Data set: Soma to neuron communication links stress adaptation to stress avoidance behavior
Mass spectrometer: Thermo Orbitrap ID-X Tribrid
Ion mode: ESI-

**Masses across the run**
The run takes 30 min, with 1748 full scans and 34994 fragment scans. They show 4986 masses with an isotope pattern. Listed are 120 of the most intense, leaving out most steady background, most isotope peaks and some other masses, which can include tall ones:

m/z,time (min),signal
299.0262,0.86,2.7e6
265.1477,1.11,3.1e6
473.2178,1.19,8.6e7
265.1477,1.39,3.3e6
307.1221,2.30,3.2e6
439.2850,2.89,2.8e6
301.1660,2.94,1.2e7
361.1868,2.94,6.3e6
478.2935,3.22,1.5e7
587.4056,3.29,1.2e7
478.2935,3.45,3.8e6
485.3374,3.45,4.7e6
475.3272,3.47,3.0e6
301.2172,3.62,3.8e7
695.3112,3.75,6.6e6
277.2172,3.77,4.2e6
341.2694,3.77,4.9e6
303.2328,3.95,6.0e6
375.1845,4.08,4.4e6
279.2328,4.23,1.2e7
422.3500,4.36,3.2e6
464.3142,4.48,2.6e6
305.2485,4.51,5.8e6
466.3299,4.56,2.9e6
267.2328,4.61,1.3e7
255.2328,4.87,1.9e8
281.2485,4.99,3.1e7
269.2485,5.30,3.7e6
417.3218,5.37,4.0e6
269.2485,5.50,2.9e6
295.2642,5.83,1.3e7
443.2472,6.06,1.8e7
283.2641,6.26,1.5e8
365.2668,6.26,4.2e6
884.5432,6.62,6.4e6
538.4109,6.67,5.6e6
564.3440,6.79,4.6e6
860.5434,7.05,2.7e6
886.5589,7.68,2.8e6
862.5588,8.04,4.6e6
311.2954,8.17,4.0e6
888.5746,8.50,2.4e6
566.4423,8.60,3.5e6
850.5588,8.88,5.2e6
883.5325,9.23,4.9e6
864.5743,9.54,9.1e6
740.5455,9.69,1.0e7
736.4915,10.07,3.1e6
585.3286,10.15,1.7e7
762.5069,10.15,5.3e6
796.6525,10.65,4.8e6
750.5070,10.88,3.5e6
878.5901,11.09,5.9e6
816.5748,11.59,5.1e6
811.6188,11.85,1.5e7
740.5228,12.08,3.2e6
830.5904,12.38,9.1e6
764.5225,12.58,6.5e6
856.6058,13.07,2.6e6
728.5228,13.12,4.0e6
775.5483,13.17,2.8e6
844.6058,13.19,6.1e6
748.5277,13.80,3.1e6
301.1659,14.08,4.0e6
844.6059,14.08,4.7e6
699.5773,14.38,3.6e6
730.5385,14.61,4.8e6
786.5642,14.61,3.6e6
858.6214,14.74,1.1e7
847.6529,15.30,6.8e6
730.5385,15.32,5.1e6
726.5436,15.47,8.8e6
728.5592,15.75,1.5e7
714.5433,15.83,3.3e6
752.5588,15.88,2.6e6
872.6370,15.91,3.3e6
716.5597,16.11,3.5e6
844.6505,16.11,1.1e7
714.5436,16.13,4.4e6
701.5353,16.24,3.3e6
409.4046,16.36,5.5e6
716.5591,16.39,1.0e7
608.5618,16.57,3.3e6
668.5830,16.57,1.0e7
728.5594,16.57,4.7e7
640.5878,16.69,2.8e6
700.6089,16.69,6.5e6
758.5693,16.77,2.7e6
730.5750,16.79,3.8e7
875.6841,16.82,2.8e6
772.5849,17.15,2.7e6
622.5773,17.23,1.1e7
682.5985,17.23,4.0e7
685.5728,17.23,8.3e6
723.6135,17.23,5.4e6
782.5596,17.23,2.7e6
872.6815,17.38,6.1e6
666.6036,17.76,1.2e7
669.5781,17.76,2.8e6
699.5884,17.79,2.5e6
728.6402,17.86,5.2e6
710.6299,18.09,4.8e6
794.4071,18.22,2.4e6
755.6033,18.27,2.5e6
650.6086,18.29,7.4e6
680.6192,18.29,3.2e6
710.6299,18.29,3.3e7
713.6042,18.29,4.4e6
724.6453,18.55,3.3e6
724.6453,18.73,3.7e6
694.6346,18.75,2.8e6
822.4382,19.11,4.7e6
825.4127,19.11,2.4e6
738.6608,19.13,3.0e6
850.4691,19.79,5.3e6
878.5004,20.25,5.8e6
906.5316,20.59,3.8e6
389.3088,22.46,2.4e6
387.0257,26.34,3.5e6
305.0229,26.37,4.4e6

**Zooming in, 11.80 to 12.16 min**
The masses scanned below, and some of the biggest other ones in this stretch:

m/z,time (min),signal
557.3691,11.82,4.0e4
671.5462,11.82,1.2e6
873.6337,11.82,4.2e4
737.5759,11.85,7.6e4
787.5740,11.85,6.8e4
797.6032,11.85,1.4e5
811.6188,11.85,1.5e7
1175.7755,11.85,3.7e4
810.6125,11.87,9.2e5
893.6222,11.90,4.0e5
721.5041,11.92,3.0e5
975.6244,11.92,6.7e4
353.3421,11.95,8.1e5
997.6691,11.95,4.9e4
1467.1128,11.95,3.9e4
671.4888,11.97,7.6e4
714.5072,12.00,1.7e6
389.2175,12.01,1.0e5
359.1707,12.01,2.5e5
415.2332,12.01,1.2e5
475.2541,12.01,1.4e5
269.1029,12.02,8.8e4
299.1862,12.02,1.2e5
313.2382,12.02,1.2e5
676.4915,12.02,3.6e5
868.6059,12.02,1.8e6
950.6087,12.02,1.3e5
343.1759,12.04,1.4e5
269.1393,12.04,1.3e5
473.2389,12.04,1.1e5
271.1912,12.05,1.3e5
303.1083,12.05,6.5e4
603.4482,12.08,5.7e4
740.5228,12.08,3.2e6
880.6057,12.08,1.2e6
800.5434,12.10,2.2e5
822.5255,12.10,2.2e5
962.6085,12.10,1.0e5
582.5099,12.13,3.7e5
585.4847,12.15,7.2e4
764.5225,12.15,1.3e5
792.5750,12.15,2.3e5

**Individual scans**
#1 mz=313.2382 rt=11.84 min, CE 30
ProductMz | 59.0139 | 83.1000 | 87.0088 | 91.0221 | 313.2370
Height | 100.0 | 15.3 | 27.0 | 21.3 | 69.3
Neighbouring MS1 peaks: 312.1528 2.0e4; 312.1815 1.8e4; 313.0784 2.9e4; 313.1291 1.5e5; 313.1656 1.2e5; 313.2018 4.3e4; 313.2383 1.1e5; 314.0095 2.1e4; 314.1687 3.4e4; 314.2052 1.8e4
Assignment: Tentative composition C18H33O4-. (p = 0.57) The spectrum may be mixed.
Peak assignments: m/z 313.2370 precursor | m/z 87.0088 C3H3O3- | m/z 59.0139 C2H3O2-

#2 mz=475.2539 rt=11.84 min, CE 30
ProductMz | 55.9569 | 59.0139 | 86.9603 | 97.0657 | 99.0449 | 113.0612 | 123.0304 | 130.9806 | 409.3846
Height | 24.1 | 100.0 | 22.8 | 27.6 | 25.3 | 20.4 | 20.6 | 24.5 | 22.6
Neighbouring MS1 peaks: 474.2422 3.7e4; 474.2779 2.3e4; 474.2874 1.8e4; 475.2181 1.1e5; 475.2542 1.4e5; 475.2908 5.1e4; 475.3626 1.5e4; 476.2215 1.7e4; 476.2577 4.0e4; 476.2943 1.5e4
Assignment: The ion is C23H39O10-. This scan alone may not settle the call. (p = 0.94) The spectrum may be mixed.
Peak assignments: m/z 123.0304 C3H7O5- | m/z 113.0612 C6H9O2- | m/z 99.0449 C5H7O2- | m/z 97.0657 C6H9O- | m/z 59.0139 C2H3O2-

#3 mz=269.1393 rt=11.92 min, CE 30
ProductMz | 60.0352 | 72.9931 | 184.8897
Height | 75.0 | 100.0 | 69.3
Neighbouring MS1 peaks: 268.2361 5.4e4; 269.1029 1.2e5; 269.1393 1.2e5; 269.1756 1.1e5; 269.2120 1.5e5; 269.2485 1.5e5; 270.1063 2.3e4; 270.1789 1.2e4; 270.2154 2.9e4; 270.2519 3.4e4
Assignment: Tentative composition C14H21O5-. The spectrum may be mixed.

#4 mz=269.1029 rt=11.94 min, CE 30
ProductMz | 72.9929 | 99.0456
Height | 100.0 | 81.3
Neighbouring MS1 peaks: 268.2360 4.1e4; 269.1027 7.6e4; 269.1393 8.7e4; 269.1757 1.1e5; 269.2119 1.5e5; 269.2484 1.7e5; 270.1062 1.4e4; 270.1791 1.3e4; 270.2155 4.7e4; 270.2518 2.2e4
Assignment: Tentative composition C13H17O6-. (p = 0.66) The spectrum may be mixed.
Peak assignments: m/z 99.0456 C5H7O2- loss of C8H10O4 | m/z 72.9929 C2HO3- loss of C11H16O3

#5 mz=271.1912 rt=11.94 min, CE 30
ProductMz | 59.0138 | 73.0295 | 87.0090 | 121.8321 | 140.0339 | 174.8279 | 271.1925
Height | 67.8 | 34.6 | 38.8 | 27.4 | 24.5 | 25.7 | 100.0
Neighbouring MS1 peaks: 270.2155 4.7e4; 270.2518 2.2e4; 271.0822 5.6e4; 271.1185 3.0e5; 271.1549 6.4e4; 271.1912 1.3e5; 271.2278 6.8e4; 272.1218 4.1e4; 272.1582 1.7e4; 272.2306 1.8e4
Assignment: Tentative composition C15H27O4-. (p = 0.82) The spectrum may be mixed.
Peak assignments: m/z 271.1925 precursor | m/z 87.0090 C3H3O3- loss of C12H24O | m/z 73.0295 C3H5O2- loss of C12H22O2 | m/z 59.0138 C2H3O2-

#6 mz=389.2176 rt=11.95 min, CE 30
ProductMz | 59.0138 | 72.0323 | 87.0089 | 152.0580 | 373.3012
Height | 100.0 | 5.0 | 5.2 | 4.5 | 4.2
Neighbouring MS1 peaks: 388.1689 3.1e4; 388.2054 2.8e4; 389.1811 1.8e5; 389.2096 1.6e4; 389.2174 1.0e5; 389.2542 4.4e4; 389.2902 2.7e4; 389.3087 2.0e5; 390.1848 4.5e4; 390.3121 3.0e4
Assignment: Tentative composition C19H33O8-. (p = 0.73) The spectrum may be mixed.
Peak assignments: m/z 87.0089 C3H3O3- | m/z 59.0138 C2H3O2-

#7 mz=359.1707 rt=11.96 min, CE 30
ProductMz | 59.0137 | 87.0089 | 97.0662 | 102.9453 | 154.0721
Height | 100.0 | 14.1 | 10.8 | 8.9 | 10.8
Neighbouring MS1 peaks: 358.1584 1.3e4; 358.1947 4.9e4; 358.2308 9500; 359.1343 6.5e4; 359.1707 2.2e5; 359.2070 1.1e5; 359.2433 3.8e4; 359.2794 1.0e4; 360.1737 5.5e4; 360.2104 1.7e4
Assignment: The ion is C17H27O8-. (p = 0.92).
Peak assignments: m/z 97.0662 C6H9O- | m/z 87.0089 C3H3O3- | m/z 59.0137 C2H3O2-

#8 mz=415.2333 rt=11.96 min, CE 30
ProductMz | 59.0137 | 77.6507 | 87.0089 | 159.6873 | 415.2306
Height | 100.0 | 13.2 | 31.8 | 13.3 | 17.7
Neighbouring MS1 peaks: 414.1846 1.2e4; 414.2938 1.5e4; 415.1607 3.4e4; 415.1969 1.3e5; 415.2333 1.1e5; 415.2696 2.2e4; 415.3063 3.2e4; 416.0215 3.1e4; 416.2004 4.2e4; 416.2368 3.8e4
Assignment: The ion is C21H35O8-. (p = 0.99) The spectrum may be mixed.
Peak assignments: m/z 415.2306 precursor | m/z 87.0089 C3H3O3- | m/z 59.0137 C2H3O2-

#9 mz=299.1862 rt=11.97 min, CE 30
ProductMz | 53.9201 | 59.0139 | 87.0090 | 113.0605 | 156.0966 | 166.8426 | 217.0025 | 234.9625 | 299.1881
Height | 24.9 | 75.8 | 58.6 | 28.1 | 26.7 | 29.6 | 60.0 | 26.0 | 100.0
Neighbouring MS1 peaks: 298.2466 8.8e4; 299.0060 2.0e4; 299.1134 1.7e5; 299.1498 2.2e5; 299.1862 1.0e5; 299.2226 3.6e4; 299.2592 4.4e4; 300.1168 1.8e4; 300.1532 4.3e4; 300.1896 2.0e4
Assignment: The ion is C16H27O5-. This scan alone may not settle the call. The spectrum may be mixed.

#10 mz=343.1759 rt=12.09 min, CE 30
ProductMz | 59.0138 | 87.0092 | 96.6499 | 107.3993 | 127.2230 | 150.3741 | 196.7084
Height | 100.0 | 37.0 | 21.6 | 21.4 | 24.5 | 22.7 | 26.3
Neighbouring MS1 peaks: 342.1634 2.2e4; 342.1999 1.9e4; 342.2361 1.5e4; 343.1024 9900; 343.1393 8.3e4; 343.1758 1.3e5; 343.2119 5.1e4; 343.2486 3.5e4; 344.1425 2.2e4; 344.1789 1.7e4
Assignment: The ion is C17H27O7-. (p = 0.99) The spectrum may be mixed.
Peak assignments: m/z 87.0092 C3H3O3- | m/z 59.0138 C2H3O2-

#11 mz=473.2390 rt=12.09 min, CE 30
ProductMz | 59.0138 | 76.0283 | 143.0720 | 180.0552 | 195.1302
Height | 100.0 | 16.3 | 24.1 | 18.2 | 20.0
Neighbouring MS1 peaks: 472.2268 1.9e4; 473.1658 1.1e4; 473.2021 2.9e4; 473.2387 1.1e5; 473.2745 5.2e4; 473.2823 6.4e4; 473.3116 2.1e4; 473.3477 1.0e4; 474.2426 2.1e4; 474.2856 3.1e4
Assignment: Tentative composition C23H37O10-. Another ion of the same compound would help confirm this. (p = 0.64) The spectrum may be mixed.
Peak assignments: m/z 143.0720 C7H11O3- | m/z 59.0138 C2H3O2-

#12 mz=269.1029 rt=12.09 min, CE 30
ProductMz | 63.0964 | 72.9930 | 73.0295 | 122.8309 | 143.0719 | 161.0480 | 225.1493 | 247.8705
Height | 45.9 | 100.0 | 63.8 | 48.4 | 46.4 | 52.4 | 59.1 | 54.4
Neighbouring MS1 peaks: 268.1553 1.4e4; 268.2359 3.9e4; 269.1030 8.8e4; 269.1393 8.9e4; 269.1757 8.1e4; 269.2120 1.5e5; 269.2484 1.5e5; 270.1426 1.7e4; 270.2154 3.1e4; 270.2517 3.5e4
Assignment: Tentative composition C13H17O6-. The spectrum may be mixed.

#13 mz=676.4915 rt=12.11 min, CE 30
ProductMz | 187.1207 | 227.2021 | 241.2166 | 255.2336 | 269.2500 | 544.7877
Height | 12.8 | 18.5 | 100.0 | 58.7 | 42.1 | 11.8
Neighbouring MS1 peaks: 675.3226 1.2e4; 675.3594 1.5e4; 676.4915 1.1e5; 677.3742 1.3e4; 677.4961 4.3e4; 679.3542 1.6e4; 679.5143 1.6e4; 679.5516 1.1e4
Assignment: Ion C36H71NO8P-, likely [M-H]- of C36H72NO8P; structure open. (p = 0.98). Class: Glycerophospholipids.
Peak assignments: m/z 255.2336 C16H31O2- | m/z 241.2166 C15H29O2- | m/z 227.2021 C14H27O2-

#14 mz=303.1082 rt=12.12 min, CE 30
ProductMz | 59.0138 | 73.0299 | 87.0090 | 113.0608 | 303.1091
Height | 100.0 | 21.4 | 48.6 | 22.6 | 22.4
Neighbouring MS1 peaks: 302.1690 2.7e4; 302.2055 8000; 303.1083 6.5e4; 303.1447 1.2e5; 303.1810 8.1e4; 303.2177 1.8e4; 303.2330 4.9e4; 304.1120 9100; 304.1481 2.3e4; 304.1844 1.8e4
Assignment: The ion is C13H19O8-. (p = 0.99).
Peak assignments: m/z 303.1091 precursor | m/z 113.0608 C6H9O2- loss of C7H10O6 | m/z 87.0090 C3H3O3- | m/z 73.0299 C3H5O2- | m/z 59.0138 C2H3O2-

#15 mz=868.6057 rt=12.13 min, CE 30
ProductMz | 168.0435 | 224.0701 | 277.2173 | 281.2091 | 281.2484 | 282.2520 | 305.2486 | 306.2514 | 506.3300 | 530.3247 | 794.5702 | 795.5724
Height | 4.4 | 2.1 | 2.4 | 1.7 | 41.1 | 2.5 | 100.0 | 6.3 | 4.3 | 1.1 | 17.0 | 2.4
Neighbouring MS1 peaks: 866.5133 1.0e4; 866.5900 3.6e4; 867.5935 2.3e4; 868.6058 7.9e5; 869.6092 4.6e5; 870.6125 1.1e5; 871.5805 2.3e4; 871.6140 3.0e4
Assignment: The fragments point to phosphatidylcholine: PC 18:1_20:3, C46H84NO8P, [M+CH3COO]-.
Peak assignments: m/z 794.5702 C45H81NO8P- loss of C3H6O2 | m/z 305.2486 C20H33O2- | m/z 281.2484 C18H33O2- | m/z 168.0435 C4H11NO4P-

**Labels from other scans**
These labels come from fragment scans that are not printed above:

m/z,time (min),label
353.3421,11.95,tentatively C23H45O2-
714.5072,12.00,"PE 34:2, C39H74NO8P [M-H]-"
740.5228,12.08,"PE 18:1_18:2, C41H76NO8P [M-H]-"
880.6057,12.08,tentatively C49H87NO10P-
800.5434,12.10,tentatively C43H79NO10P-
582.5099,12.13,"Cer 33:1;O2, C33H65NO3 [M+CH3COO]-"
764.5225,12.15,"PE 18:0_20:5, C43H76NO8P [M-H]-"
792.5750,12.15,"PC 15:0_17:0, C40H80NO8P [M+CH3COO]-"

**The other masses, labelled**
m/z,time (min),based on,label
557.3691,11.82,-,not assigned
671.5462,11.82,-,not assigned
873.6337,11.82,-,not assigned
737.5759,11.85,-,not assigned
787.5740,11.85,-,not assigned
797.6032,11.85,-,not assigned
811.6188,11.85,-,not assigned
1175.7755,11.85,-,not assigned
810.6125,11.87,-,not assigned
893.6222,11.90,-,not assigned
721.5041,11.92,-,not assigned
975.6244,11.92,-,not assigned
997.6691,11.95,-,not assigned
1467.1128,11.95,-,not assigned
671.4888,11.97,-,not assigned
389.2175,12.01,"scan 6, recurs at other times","tentatively C19H33O8- (the spectrum may be mixed) (perhaps background, or a peak's tail)"
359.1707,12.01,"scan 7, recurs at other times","C17H27O8- (perhaps background, or a peak's tail)"
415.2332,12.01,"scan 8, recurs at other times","C21H35O8- (the spectrum may be mixed) (perhaps background, or a peak's tail)"
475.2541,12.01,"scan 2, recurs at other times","probably C23H39O10- (the spectrum may be mixed) (perhaps background, or a peak's tail)"
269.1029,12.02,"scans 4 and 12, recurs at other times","tentatively C13H17O6- (the spectrum may be mixed) (perhaps background, or a peak's tail)"
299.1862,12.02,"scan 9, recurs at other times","probably C16H27O5- (the spectrum may be mixed) (perhaps background, or a peak's tail)"
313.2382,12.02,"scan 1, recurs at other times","tentatively C18H33O4- (the spectrum may be mixed) (perhaps background, or a peak's tail)"
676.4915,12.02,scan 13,probably C36H72NO8P [M-H]-
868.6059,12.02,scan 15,"PC 18:1_20:3, C46H84NO8P [M+CH3COO]-"
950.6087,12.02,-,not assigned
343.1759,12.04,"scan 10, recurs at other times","C17H27O7- (the spectrum may be mixed) (perhaps background, or a peak's tail)"
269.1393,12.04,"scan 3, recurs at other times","tentatively C14H21O5- (the spectrum may be mixed) (perhaps background, or a peak's tail)"
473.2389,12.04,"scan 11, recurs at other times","tentatively C23H37O10- (the spectrum may be mixed) (perhaps background, or a peak's tail)"
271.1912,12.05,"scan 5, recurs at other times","tentatively C15H27O4- (the spectrum may be mixed) (perhaps background, or a peak's tail)"
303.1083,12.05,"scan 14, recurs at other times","C13H19O8- (perhaps background, or a peak's tail)"
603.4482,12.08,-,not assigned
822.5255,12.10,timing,probably [M-H+CH3COONa]- of the molecule that gives 740.5228 (PE 18:1_18:2)
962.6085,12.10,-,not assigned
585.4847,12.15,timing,probably [M+NO3]- of the molecule that gives 582.5099 (Cer 33:1;O2)

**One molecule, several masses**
- At 12.08 min, 2 masses probably come from one molecule, PE 18:1_18:2 (C41H76NO8P): 740.5228 [M-H]- and 822.5255 [M-H+CH3COONa]-.
- At 12.13 min, 2 masses probably come from one molecule, Cer 33:1;O2 (C33H65NO3): 582.5099 [M+CH3COO]- and 585.4847 [M+NO3]-.